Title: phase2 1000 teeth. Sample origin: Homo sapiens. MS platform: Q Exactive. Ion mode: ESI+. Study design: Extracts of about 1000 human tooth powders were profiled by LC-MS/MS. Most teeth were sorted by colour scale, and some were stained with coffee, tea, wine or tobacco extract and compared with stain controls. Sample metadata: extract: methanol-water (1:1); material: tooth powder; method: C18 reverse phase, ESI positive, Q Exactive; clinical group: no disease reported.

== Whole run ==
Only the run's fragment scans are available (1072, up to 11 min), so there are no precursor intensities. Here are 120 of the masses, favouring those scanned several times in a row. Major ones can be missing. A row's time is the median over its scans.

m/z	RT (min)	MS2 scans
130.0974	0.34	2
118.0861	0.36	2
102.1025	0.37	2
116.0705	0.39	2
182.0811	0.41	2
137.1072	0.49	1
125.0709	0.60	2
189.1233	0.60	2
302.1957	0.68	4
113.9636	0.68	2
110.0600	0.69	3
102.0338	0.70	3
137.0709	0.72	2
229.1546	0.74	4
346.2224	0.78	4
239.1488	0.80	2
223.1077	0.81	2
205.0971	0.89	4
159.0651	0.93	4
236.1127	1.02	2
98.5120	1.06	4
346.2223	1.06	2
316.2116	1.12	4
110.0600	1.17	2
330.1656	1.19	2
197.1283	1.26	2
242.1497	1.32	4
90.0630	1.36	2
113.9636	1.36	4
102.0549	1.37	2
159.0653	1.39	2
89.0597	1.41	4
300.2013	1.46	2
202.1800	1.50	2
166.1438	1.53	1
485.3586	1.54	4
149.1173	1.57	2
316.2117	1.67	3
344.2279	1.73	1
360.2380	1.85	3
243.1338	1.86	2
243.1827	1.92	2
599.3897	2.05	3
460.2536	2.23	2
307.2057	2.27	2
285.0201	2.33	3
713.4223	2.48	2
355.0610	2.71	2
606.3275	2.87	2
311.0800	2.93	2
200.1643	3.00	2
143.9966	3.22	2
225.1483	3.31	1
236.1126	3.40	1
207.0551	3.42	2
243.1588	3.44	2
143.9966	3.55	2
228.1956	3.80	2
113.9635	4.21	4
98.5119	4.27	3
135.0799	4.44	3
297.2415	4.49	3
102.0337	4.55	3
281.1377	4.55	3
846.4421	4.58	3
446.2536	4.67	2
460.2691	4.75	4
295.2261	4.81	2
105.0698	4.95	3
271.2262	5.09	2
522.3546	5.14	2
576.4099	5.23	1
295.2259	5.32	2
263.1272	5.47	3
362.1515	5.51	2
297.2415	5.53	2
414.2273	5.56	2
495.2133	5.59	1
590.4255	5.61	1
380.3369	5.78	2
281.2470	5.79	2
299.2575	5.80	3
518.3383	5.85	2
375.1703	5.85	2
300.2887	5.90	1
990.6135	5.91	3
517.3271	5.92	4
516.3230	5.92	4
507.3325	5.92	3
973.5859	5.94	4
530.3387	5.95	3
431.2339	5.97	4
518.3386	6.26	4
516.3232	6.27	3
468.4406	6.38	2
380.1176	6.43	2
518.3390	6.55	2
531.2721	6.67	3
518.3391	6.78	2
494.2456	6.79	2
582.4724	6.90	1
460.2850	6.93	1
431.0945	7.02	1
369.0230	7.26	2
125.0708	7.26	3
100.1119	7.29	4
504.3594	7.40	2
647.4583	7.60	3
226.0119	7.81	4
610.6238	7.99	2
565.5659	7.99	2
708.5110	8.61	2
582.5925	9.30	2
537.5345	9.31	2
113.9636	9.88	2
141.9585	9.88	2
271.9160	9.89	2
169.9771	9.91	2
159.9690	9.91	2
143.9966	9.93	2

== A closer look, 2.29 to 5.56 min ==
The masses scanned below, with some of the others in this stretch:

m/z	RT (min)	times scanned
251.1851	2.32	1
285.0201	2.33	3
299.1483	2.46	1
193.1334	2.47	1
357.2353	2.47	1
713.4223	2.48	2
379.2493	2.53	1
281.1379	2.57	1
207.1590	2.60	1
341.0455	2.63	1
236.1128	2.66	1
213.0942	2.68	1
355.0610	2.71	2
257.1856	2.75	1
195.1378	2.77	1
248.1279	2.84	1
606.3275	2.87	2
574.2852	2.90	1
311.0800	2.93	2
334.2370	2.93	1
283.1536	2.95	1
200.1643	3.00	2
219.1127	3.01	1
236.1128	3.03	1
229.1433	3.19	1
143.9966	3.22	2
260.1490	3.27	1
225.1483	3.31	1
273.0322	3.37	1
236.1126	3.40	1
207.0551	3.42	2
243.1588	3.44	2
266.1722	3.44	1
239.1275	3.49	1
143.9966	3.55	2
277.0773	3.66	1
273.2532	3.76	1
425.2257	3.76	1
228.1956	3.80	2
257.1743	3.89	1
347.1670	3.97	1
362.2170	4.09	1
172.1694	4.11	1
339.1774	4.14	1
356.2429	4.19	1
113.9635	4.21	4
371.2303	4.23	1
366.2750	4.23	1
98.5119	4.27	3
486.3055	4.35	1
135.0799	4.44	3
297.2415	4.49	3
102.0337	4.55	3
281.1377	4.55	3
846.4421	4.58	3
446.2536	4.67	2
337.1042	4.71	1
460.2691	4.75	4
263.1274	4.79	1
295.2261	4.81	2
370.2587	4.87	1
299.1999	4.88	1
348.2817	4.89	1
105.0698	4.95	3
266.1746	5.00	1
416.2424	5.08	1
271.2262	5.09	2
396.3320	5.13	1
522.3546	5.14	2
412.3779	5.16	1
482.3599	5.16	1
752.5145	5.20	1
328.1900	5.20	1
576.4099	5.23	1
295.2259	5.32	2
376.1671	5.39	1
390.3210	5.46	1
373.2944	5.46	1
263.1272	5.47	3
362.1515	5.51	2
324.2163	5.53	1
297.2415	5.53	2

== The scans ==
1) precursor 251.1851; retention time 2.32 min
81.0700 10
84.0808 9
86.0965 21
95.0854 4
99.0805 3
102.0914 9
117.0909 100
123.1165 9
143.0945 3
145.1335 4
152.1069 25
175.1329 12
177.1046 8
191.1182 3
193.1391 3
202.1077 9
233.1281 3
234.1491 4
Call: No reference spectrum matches. Formula: undetermined. Fragments with one fitting formula: 152.1069 C9H14NO+, 117.0909 C6H13O2+, 102.0914 C5H12NO+, 86.0965 C5H12N+, 84.0808 C5H10N+. Possible markers: 86.0965 (leucine or isoleucine immonium).

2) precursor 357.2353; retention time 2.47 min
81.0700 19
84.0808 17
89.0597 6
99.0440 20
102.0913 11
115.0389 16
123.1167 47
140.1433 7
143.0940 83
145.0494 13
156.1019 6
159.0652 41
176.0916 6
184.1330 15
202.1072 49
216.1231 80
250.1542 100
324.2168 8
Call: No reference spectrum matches. Formula: undetermined. Fragments with one fitting formula: 156.1019 C8H14NO2+, 140.1433 C9H18N+, 123.1167 C9H15+, 115.0389 C5H7O3+, 102.0913 C5H12NO+, 99.0440 C5H7O2+, 89.0597 C4H9O2+, 84.0808 C5H10N+, 81.0700 C6H9+. Possible markers: 84.0808 (lysine or pipecolate immonium).

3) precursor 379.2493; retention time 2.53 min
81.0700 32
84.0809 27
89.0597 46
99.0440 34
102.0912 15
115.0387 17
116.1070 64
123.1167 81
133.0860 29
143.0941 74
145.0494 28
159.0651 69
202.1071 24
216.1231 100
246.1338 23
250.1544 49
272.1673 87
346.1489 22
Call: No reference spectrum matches. Formula: undetermined. Fragments with one fitting formula: 133.0860 C6H13O3+, 123.1167 C9H15+, 116.1070 C6H14NO+, 115.0387 C5H7O3+, 102.0912 C5H12NO+, 99.0440 C5H7O2+, 89.0597 C4H9O2+, 84.0809 C5H10N+, 81.0700 C6H9+. Possible markers: 133.0860 (polyethylene glycol unit), 89.0597 (polyethylene glycol unit), 84.0809 (lysine or pipecolate immonium).

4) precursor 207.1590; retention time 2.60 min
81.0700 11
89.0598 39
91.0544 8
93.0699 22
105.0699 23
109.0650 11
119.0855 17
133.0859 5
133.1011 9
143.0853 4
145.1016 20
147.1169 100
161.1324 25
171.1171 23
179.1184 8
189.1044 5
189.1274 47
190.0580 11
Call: The ion is C10H23O4+. Much of the strong signal is not assigned to this ion.

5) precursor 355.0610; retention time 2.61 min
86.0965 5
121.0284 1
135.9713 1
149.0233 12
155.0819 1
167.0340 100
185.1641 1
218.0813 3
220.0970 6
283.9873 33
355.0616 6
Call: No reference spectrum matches. Formula candidates: C16H17Cl2N2O3+ 0.10.

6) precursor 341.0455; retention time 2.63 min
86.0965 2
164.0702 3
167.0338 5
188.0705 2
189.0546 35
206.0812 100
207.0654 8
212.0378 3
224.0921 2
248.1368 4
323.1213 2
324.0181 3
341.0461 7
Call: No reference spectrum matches. Formula candidates: C15H15Cl2N2O3+ 0.11.

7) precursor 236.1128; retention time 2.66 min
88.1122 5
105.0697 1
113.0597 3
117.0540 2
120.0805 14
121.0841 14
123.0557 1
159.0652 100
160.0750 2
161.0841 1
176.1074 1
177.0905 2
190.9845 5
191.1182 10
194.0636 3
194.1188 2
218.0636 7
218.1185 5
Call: Tentatively triacetin, CC(=O)OCC(COC(C)=O)OC(C)=O or a related isomer (C9H14O6, [M+NH4]+). A better scan would help confirm this.
Ranked candidates for C9H14O6 [M+NH4]+: triacetin, CC(=O)OCC(COC(C)=O)OC(C)=O: 0.43; 1,1-diacetyloxypropan-2-yl acetate, CC(=O)OC(C)C(OC(C)=O)OC(C)=O: 0.17; 4,5-diacetyloxypentanoic acid, CC(=O)OCC(CCC(=O)O)OC(C)=O: 0.04; 3,3-diacetyloxypropyl acetate, CC(=O)OCCC(OC(C)=O)OC(C)=O: 0.03; something else: 0.33
Peaks: 159.0652: C7H11O4+ (C2H7NO2 lost)

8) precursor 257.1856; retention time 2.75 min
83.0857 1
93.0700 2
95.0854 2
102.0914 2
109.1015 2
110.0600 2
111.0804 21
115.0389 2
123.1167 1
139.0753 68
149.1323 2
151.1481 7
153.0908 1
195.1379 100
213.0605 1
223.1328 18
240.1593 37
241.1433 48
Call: C13H25N2O3+; most likely C13H21NO3 as [M+NH4]+. No structure assigned.
Peaks: 240.1593: C13H22NO3+ (NH3 lost); 195.1379: C12H19O2+ (CH6N2O lost); 151.1481: C11H19+; 139.0753: C8H11O2+; 111.0804: C7H11O+

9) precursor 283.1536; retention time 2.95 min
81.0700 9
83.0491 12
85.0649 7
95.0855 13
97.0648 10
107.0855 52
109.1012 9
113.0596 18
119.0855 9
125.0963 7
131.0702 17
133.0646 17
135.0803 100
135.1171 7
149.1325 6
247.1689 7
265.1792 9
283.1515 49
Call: Ion formula probably C15H23O5+.
Peaks: 283.1515: C15H23O5+ (precursor); 149.1325: C11H17+; 135.1171: C10H15+; 135.0803: C9H11O+; 133.0646: C9H9O+; 131.0702: C6H11O3+; 125.0963: C8H13O+; 119.0855: C9H11+; 113.0596: C6H9O2+; 109.1012: C8H13+; 107.0855: C8H11+; 97.0648: C6H9O+; 95.0855: C7H11+; 85.0649: C5H9O+; 83.0491: C5H7O+; 81.0700: C6H9+

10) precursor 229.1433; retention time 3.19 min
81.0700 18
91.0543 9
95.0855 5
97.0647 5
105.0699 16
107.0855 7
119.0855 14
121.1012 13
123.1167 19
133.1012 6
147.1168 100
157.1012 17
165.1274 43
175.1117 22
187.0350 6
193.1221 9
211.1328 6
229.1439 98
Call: Probably FA 12:2;O2, C12H20O4, as [M+H]+.
Peaks: 229.1439: C12H21O4+ (precursor); 211.1328: C12H19O3+ (H2O lost); 193.1221: C12H17O2+ (2 H2O lost); 175.1117: C12H15O+ (3 H2O lost); 165.1274: C11H17O+ (CH2O2 + H2O lost); 157.1012: C12H13+; 147.1168: C11H15+; 133.1012: C10H13+; 123.1167: C9H15+; 121.1012: C9H13+; 119.0855: C9H11+; 107.0855: C8H11+; 105.0699: C8H9+; 97.0647: C6H9O+; 95.0855: C7H11+; 91.0543: C7H7+; 81.0700: C6H9+

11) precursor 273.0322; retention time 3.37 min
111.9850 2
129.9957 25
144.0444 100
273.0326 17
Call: Likely Indolokine A5, O=C(O)c1csc(C(=O)c2c[nH]c3ccccc23)n1 (C13H8N2O3S, [M+H]+). Class: Indoles and derivatives.
Ranked candidates for C13H8N2O3S [M+H]+: Indolokine A5, O=C(O)c1csc(C(=O)c2c[nH]c3ccccc23)n1: 0.73; 1H-indole-3-carbonyl 1,3-thiazole-4-carboxylate, O=C(OC(=O)c1c[nH]c2ccccc12)c1cscn1: 0.03; something else: 0.24
Peaks: 273.0326: C13H9N2O3S+ (precursor); 144.0444: C9H6NO+; 129.9957: C4H4NO2S+

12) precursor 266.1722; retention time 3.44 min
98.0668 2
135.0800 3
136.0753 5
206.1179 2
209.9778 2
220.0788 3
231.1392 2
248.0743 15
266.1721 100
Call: The ion is C13H25NNaO3+. Another ion of the same compound would help confirm this.

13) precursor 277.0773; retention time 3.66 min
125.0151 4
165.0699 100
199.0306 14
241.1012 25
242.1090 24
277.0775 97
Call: Likely (2-Chlorophenyl)diphenylmethanol, OC(c1ccccc1)(c1ccccc1)c1ccccc1Cl (C19H15ClO, [M+H-H2O]+). Class: Triphenyl compounds.
Ranked candidates: (2-Chlorophenyl)diphenylmethanol, OC(c1ccccc1)(c1ccccc1)c1ccccc1Cl as [M+H-H2O]+: 0.74; 9-(2-chlorophenyl)-9H-fluorene, Clc1ccccc1C1c2ccccc2-c2ccccc21 as [M+H]+: 0.09; something else: 0.17
Peaks: 277.0775: C19H14Cl+ (precursor); 242.1090: C19H14+•; 241.1012: C19H13+ (HCl lost); 199.0306: C13H8Cl+ (C6H6 lost); 165.0699: C13H9+

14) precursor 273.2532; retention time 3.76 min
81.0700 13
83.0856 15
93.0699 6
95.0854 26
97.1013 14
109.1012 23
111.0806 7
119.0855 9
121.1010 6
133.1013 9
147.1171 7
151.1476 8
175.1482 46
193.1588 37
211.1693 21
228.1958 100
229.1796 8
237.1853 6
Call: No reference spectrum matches. Formula candidates: C15H33N2O2+ 0.11. Precursor loses C2H7N to 228.1958. Fragments with one fitting formula: 151.1476 C11H19+, 97.1013 C7H13+, 95.0854 C7H11+, 83.0856 C6H11+.

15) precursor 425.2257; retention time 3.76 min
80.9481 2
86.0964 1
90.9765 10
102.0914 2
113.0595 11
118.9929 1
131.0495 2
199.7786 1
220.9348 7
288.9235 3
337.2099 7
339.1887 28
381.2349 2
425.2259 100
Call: C19H34N2NaO7+; most likely C19H34N2O7 as [M+Na]+. No structure assigned. Class: Carboxylic acids and derivatives. A better scan would help confirm this.
Ranked candidates for C19H34N2O7 [M+Na]+: C=C(C)C(=O)OCCOC(=O)NCC(C)(C)CC(C)CCNC(=O)OCCO: 0.09; C=C(C)C(=O)OCCOC(=O)NCCC(C)CC(C)(C)CNC(=O)OCCO: 0.07; C=C(C)C(=O)OCCOC(=O)NCC(C)CC(C)(C)CCNC(=O)OCCO (in silico): 0.06; C=C(C)C(=O)OCCOC(=O)NCCC(C)(C)CC(C)CNC(=O)OCCO (in silico): 0.05; something else: 0.73
Peaks: 425.2259: C19H34N2NaO7+ (precursor); 381.2349: C18H34N2NaO5+ (CO2 lost); 339.1887: C15H28N2NaO5+ (C4H6O2 lost); 337.2099: C16H30N2NaO4+ (C3H4O3 lost); 131.0495: C9H7O+; 113.0595: C6H9O2+; 102.0914: C5H12NO+; 86.0964: C5H12N+

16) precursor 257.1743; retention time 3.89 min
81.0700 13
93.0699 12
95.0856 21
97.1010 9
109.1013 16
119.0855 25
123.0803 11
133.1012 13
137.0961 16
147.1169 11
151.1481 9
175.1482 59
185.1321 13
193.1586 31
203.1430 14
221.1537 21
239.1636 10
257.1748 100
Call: Tentatively the lipid FA 14:2;O2 (C14H24O4, [M+H]+).
Peaks: 257.1748: C14H25O4+ (precursor); 239.1636: C14H23O3+ (H2O lost); 221.1537: C14H21O2+ (2 H2O lost); 203.1430: C14H19O+ (3 H2O lost); 193.1586: C13H21O+ (CH2O2 + H2O lost); 185.1321: C14H17+; 175.1482: C13H19+; 151.1481: C11H19+; 147.1169: C11H15+; 137.0961: C9H13O+; 133.1012: C10H13+; 123.0803: C8H11O+; 119.0855: C9H11+; 109.1013: C8H13+; 97.1010: C7H13+; 95.0856: C7H11+; 93.0699: C7H9+; 81.0700: C6H9+

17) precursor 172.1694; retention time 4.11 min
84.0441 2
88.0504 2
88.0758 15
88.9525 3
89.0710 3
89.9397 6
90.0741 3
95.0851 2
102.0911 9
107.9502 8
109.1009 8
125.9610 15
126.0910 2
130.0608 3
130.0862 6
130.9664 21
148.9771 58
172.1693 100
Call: C10H22NO+; most likely C10H21NO as [M+H]+. No structure assigned.

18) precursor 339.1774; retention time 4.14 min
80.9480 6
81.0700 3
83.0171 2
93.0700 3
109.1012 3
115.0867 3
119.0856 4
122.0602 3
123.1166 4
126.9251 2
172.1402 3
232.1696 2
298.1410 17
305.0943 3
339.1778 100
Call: Ion formula probably C16H28NaO6+. Another ion of the same compound would help confirm this.

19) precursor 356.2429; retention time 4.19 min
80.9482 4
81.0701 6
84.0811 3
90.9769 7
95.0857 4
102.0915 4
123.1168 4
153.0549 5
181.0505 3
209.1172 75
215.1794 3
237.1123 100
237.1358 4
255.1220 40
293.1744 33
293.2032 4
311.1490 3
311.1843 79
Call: C19H34NO5+; most likely C19H30O5 as [M+NH4]+. No structure assigned.
Peaks: 311.1843: C17H27O5+ (C2H7N lost); 293.1744: C17H25O4+; 255.1220: C13H19O5+; 209.1172: C12H17O3+; 153.0549: C8H9O3+; 123.1168: C9H15+; 81.0701: C6H9+

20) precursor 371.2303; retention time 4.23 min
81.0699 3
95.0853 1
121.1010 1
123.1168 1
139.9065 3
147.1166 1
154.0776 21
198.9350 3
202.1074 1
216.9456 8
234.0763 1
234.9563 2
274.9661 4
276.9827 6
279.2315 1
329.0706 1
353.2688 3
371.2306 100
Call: Ion formula probably C20H32N2NaO3+. Another ion of the same compound would help confirm this.

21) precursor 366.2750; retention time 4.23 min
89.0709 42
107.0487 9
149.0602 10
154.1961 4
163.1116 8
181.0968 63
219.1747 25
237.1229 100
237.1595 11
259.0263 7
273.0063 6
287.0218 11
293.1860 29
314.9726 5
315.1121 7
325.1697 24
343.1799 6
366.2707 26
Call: Likely CCC(=O)NNC(=O)CCc1cc(C(C)(C)C)c(O)c(C(C)(C)C)c1 (C20H32N2O3, [M+NH4]+).
Ranked candidates for C20H32N2O3 [M+NH4]+: CCC(=O)NNC(=O)CCc1cc(C(C)(C)C)c(O)c(C(C)(C)C)c1: 0.74; something else: 0.26
Peaks: 366.2707: C20H36N3O3+ (precursor); 293.1860: C16H25N2O3+ (C4H11N lost); 237.1595: C13H21N2O2+; 237.1229: C12H17N2O3+; 219.1747: C15H23O+; 181.0968: C9H13N2O2+; 163.1116: C11H15O+; 149.0602: C9H9O2+; 107.0487: C7H7O+ hydroxybenzyl; 89.0709: C3H9N2O+

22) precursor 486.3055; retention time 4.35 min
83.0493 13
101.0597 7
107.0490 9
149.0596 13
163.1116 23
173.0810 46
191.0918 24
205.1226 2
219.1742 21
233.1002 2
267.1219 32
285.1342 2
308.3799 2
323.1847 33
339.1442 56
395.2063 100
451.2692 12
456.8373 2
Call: C25H44NO8+; most likely C25H40O8 as [M+NH4]+. No structure assigned.
Peaks: 451.2692: C25H39O7+ (H2O + NH3 lost); 323.1847: C18H27O5+; 267.1219: C14H19O5+; 219.1742: C15H23O+; 191.0918: C8H15O5+; 173.0810: C8H13O4+; 163.1116: C11H15O+; 149.0596: C9H9O2+; 107.0490: C7H7O+; 101.0597: C5H9O2+; 83.0493: C5H7O+

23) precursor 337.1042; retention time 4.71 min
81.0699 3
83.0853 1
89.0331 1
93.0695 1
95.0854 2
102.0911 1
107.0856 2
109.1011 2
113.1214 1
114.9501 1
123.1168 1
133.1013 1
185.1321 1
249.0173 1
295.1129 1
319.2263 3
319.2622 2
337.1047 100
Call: C18H18NaO5+; most likely C18H18O5 as [M+Na]+. No structure assigned.

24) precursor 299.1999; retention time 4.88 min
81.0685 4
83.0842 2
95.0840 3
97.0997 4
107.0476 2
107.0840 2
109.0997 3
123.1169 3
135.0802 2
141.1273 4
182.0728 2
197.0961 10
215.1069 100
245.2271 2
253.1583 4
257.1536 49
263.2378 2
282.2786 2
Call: C20H27O2+; most likely C20H26O2 as [M+H]+. No structure assigned.
Ranked candidates for C20H26O2 [M+H]+: Cc1cc(O)c(C(C)C)cc1-c1cc(C(C)C)c(O)cc1C: 0.27; Cc1cc(O)c(-c2c(O)cc(C)cc2C(C)C)c(C(C)C)c1: 0.06; Cc1cc(-c2cc(C)cc(C(C)C)c2O)c(O)c(C(C)C)c1: 0.06; Cc1cc(-c2cc(C)c(O)cc2C(C)C)c(C(C)C)cc1O: 0.05; Cc1cc(-c2cc(C)c(O)c(C(C)C)c2)cc(C(C)C)c1O: 0.04; something else: 0.52
Peaks: 257.1536: C17H21O2+ (C3H6 lost); 215.1069: C14H15O2+ (C6H12 lost); 197.0961: C14H13O+

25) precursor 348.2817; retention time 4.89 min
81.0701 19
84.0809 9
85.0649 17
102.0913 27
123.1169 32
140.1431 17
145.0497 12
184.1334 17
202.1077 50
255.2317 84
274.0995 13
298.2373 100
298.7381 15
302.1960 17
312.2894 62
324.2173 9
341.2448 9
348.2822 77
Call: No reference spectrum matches. Formula: undetermined. Fragments with one fitting formula: 140.1431 C9H18N+, 123.1169 C9H15+, 102.0913 C5H12NO+, 85.0649 C5H9O+, 84.0809 C5H10N+, 81.0701 C6H9+.

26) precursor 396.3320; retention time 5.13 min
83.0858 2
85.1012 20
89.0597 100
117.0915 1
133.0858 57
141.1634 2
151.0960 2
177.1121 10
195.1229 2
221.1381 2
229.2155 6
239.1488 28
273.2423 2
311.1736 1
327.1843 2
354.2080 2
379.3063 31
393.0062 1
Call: Tentatively 2-[2-[2-[2-(2-decoxyethoxy)ethoxy]ethoxy]ethoxy]ethanol, CCCCCCCCCCOCCOCCOCCOCCOCCO or a related isomer (C20H42O6, [M+NH4]+).
Peaks: 379.3063: C20H43O6+ (NH3 lost); 239.1488: C10H23O6+; 177.1121: C8H17O4+; 133.0858: C6H13O3+; 89.0597: C4H9O2+; 85.1012: C6H13+

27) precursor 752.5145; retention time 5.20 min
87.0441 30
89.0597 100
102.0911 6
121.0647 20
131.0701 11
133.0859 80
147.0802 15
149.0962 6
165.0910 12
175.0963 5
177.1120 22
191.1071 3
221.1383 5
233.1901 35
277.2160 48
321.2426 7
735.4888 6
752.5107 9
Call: Tentatively CC(C)(C)CC(C)(C)c1ccc(OCCOCCOCCOCCOCCOCCOCCOCCOCCOCCOCCOCCO)cc1 (C38H70O13, [M+NH4]+). Class: Benzene and substituted derivatives.
Ranked candidates for C38H70O13 [M+NH4]+: CC(C)(C)CC(C)(C)c1ccc(OCCOCCOCCOCCOCCOCCOCCOCCOCCOCCOCCOCCO)cc1: 0.59; CCCCCCCCc1ccc(OCCOCCOCCOCCOCCOCCOCCOCCOCCOCCOCCOCCO)cc1: 0.08; something else: 0.33
Peaks: 752.5107: C38H74NO13+ (precursor); 735.4888: C38H71O13+ (NH3 lost); 321.2426: C20H33O3+; 277.2160: C18H29O2+; 233.1901: C16H25O+; 221.1383: C10H21O5+; 177.1120: C8H17O4+; 175.0963: C8H15O4+; 165.0910: C10H13O2+; 149.0962: C10H13O+; 147.0802: C10H11O+; 133.0859: C6H13O3+; 131.0701: C6H11O3+; 121.0647: C8H9O+; 89.0597: C4H9O2+; 87.0441: C4H7O2+

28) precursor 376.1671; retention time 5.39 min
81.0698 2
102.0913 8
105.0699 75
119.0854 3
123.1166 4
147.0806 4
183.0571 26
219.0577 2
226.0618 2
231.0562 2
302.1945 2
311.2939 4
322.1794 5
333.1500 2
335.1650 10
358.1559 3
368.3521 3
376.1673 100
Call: Ion formula probably C21H27ClNO3+.
Peaks: 376.1673: C21H27ClNO3+ (precursor); 358.1559: C21H25ClNO2+ (H2O lost); 335.1650: C19H26ClNO2+•; 322.1794: C21H24NO2+; 183.0571: C10H12ClO+; 147.0806: C10H11O+; 123.1166: C9H15+; 119.0854: C9H11+; 105.0699: C8H9+; 102.0913: C5H12NO+

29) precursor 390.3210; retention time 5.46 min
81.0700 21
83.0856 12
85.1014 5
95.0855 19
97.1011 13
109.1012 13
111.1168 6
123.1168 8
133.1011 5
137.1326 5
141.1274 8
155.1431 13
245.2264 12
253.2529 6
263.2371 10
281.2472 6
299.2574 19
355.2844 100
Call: Probably MG 18:1;O, C21H40O5, as [M+NH4]+.
Peaks: 355.2844: C21H39O4+ (H2O + NH3 lost); 299.2574: C18H35O3+ (C3H9NO2 lost); 281.2472: C18H33O2+; 263.2371: C18H31O+; 253.2529: C17H33O+; 245.2264: C18H29+; 155.1431: C10H19O+; 141.1274: C9H17O+; 137.1326: C10H17+; 133.1011: C10H13+; 123.1168: C9H15+; 111.1168: C8H15+; 109.1012: C8H13+; 97.1011: C7H13+; 95.0855: C7H11+; 85.1014: C6H13+; 83.0856: C6H11+; 81.0700: C6H9+

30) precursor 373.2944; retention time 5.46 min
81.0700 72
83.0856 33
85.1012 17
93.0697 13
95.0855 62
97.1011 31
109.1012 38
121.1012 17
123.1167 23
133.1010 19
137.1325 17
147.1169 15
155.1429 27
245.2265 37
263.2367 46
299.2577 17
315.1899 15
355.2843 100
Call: Appears at about the same time as scan 29, and the two masses fit one molecule, C21H40O5, as [M+NH4]+ there and [M+H]+ here. Tentatively the lipid MG 18:1;O (C21H40O5, [M+H]+).
Peaks: 355.2843: C21H39O4+ (H2O lost); 299.2577: C18H35O3+ (C3H6O2 lost); 263.2367: C18H31O+; 245.2265: C18H29+; 155.1429: C10H19O+; 147.1169: C11H15+; 137.1325: C10H17+; 133.1010: C10H13+; 123.1167: C9H15+; 121.1012: C9H13+; 109.1012: C8H13+; 97.1011: C7H13+; 95.0855: C7H11+; 93.0697: C7H9+; 85.1012: C6H13+; 83.0856: C6H11+; 81.0700: C6H9+

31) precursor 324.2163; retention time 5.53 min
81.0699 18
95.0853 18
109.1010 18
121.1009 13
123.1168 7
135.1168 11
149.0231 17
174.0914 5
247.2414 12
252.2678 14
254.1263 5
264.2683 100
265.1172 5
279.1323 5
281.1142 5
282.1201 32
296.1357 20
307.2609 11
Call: C18H30NO4+; most likely C18H26O4 as [M+NH4]+. No structure assigned.

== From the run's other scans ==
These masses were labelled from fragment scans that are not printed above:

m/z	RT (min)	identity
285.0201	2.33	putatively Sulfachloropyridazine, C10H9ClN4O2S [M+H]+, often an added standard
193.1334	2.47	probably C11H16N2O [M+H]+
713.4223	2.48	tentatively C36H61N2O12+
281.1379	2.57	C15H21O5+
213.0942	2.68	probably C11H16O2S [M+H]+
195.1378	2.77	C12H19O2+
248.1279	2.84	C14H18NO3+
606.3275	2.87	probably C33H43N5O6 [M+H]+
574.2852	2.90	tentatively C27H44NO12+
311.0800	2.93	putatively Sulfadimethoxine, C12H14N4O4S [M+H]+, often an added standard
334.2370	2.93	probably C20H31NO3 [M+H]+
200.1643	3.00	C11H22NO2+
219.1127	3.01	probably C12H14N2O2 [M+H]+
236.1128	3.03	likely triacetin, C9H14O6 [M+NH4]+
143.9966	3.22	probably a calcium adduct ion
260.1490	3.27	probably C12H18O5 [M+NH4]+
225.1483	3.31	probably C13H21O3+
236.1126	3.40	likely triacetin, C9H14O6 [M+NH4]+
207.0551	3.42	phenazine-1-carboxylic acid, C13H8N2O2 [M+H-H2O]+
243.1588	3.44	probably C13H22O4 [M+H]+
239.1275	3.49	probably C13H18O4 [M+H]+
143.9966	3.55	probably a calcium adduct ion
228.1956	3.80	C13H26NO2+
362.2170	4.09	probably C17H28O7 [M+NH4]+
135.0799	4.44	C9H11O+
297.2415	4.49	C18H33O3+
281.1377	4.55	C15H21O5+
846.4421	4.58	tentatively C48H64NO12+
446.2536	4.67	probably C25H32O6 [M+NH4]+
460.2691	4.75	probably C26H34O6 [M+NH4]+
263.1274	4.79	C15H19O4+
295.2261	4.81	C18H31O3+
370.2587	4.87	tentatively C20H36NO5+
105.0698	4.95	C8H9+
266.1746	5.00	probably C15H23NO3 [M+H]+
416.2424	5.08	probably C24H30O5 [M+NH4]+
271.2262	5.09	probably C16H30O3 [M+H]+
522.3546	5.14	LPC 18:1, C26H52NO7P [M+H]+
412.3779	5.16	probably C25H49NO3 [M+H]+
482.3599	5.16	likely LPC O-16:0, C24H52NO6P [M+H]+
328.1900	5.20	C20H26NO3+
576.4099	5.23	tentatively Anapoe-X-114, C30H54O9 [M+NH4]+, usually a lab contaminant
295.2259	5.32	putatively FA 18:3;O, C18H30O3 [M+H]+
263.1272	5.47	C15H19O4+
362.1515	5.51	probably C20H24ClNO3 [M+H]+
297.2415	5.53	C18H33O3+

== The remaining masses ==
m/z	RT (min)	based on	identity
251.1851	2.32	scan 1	unassigned
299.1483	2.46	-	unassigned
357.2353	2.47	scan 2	unassigned
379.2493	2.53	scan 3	unassigned
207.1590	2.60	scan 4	probably C10H23O4+ (the spectrum may be mixed)
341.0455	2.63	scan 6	unassigned
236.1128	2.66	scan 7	tentatively triacetin or an isomer, C9H14O6 [M+NH4]+
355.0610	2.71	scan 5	unassigned
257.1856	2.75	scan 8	probably C13H21NO3 [M+NH4]+
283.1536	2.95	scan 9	tentatively C15H23O5+
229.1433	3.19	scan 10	likely FA 12:2;O2, C12H20O4 [M+H]+
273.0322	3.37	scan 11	likely Indolokine A5, C13H8N2O3S [M+H]+
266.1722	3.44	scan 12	probably C13H25NNaO3+
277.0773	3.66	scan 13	likely (2-Chlorophenyl)diphenylmethanol, C19H15ClO [M+H-H2O]+
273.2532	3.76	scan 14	unassigned
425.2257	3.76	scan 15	probably C19H34N2O7 [M+Na]+
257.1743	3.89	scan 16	tentatively FA 14:2;O2, C14H24O4 [M+H]+
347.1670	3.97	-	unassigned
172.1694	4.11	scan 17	probably C10H21NO [M+H]+
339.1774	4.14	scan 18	tentatively C16H28NaO6+
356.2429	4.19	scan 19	probably C19H30O5 [M+NH4]+
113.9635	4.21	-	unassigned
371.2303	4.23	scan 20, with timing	probably [M+Na]+ of the molecule that gives 366.2750 (C20H32N2O3)
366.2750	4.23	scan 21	likely CCC(=O)NNC(=O)CCc1cc(C(C)(C)C)c(O)c(C(C)(C)C)c1, C20H32N2O3 [M+NH4]+
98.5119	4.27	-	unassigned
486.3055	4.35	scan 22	probably C25H40O8 [M+NH4]+
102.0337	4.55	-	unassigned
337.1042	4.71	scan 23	probably C18H18O5 [M+Na]+
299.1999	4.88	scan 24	probably C20H26O2 [M+H]+
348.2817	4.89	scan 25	unassigned
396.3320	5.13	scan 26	tentatively 2-[2-[2-[2-(2-decoxyethoxy)ethoxy]ethoxy]ethoxy]ethanol or an isomer, C20H42O6 [M+NH4]+, usually a lab contaminant
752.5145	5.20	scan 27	tentatively CC(C)(C)CC(C)(C)c1ccc(OCCOCCOCCOCCOCCOCCOCCOCCOCCOCCOCCOCCO)cc1, C38H70O13 [M+NH4]+, usually a lab contaminant
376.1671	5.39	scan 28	tentatively C21H27ClNO3+
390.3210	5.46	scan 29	likely MG 18:1;O, C21H40O5 [M+NH4]+
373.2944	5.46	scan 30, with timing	probably [M+H]+ of the molecule that gives 390.3210 (likely MG 18:1;O)
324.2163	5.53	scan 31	probably C18H26O4 [M+NH4]+

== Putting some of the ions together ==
- At 4.23 min, 2 masses probably come from one molecule, likely CCC(=O)NNC(=O)CCc1cc(C(C)(C)C)c(O)c(C(C)(C)C)c1 (C20H32N2O3): 366.2750 [M+NH4]+ and 371.2303 [M+Na]+.
- At 5.46 min, 2 masses probably come from one molecule, likely MG 18:1;O (C21H40O5): 390.3210 [M+NH4]+ and 373.2944 [M+H]+.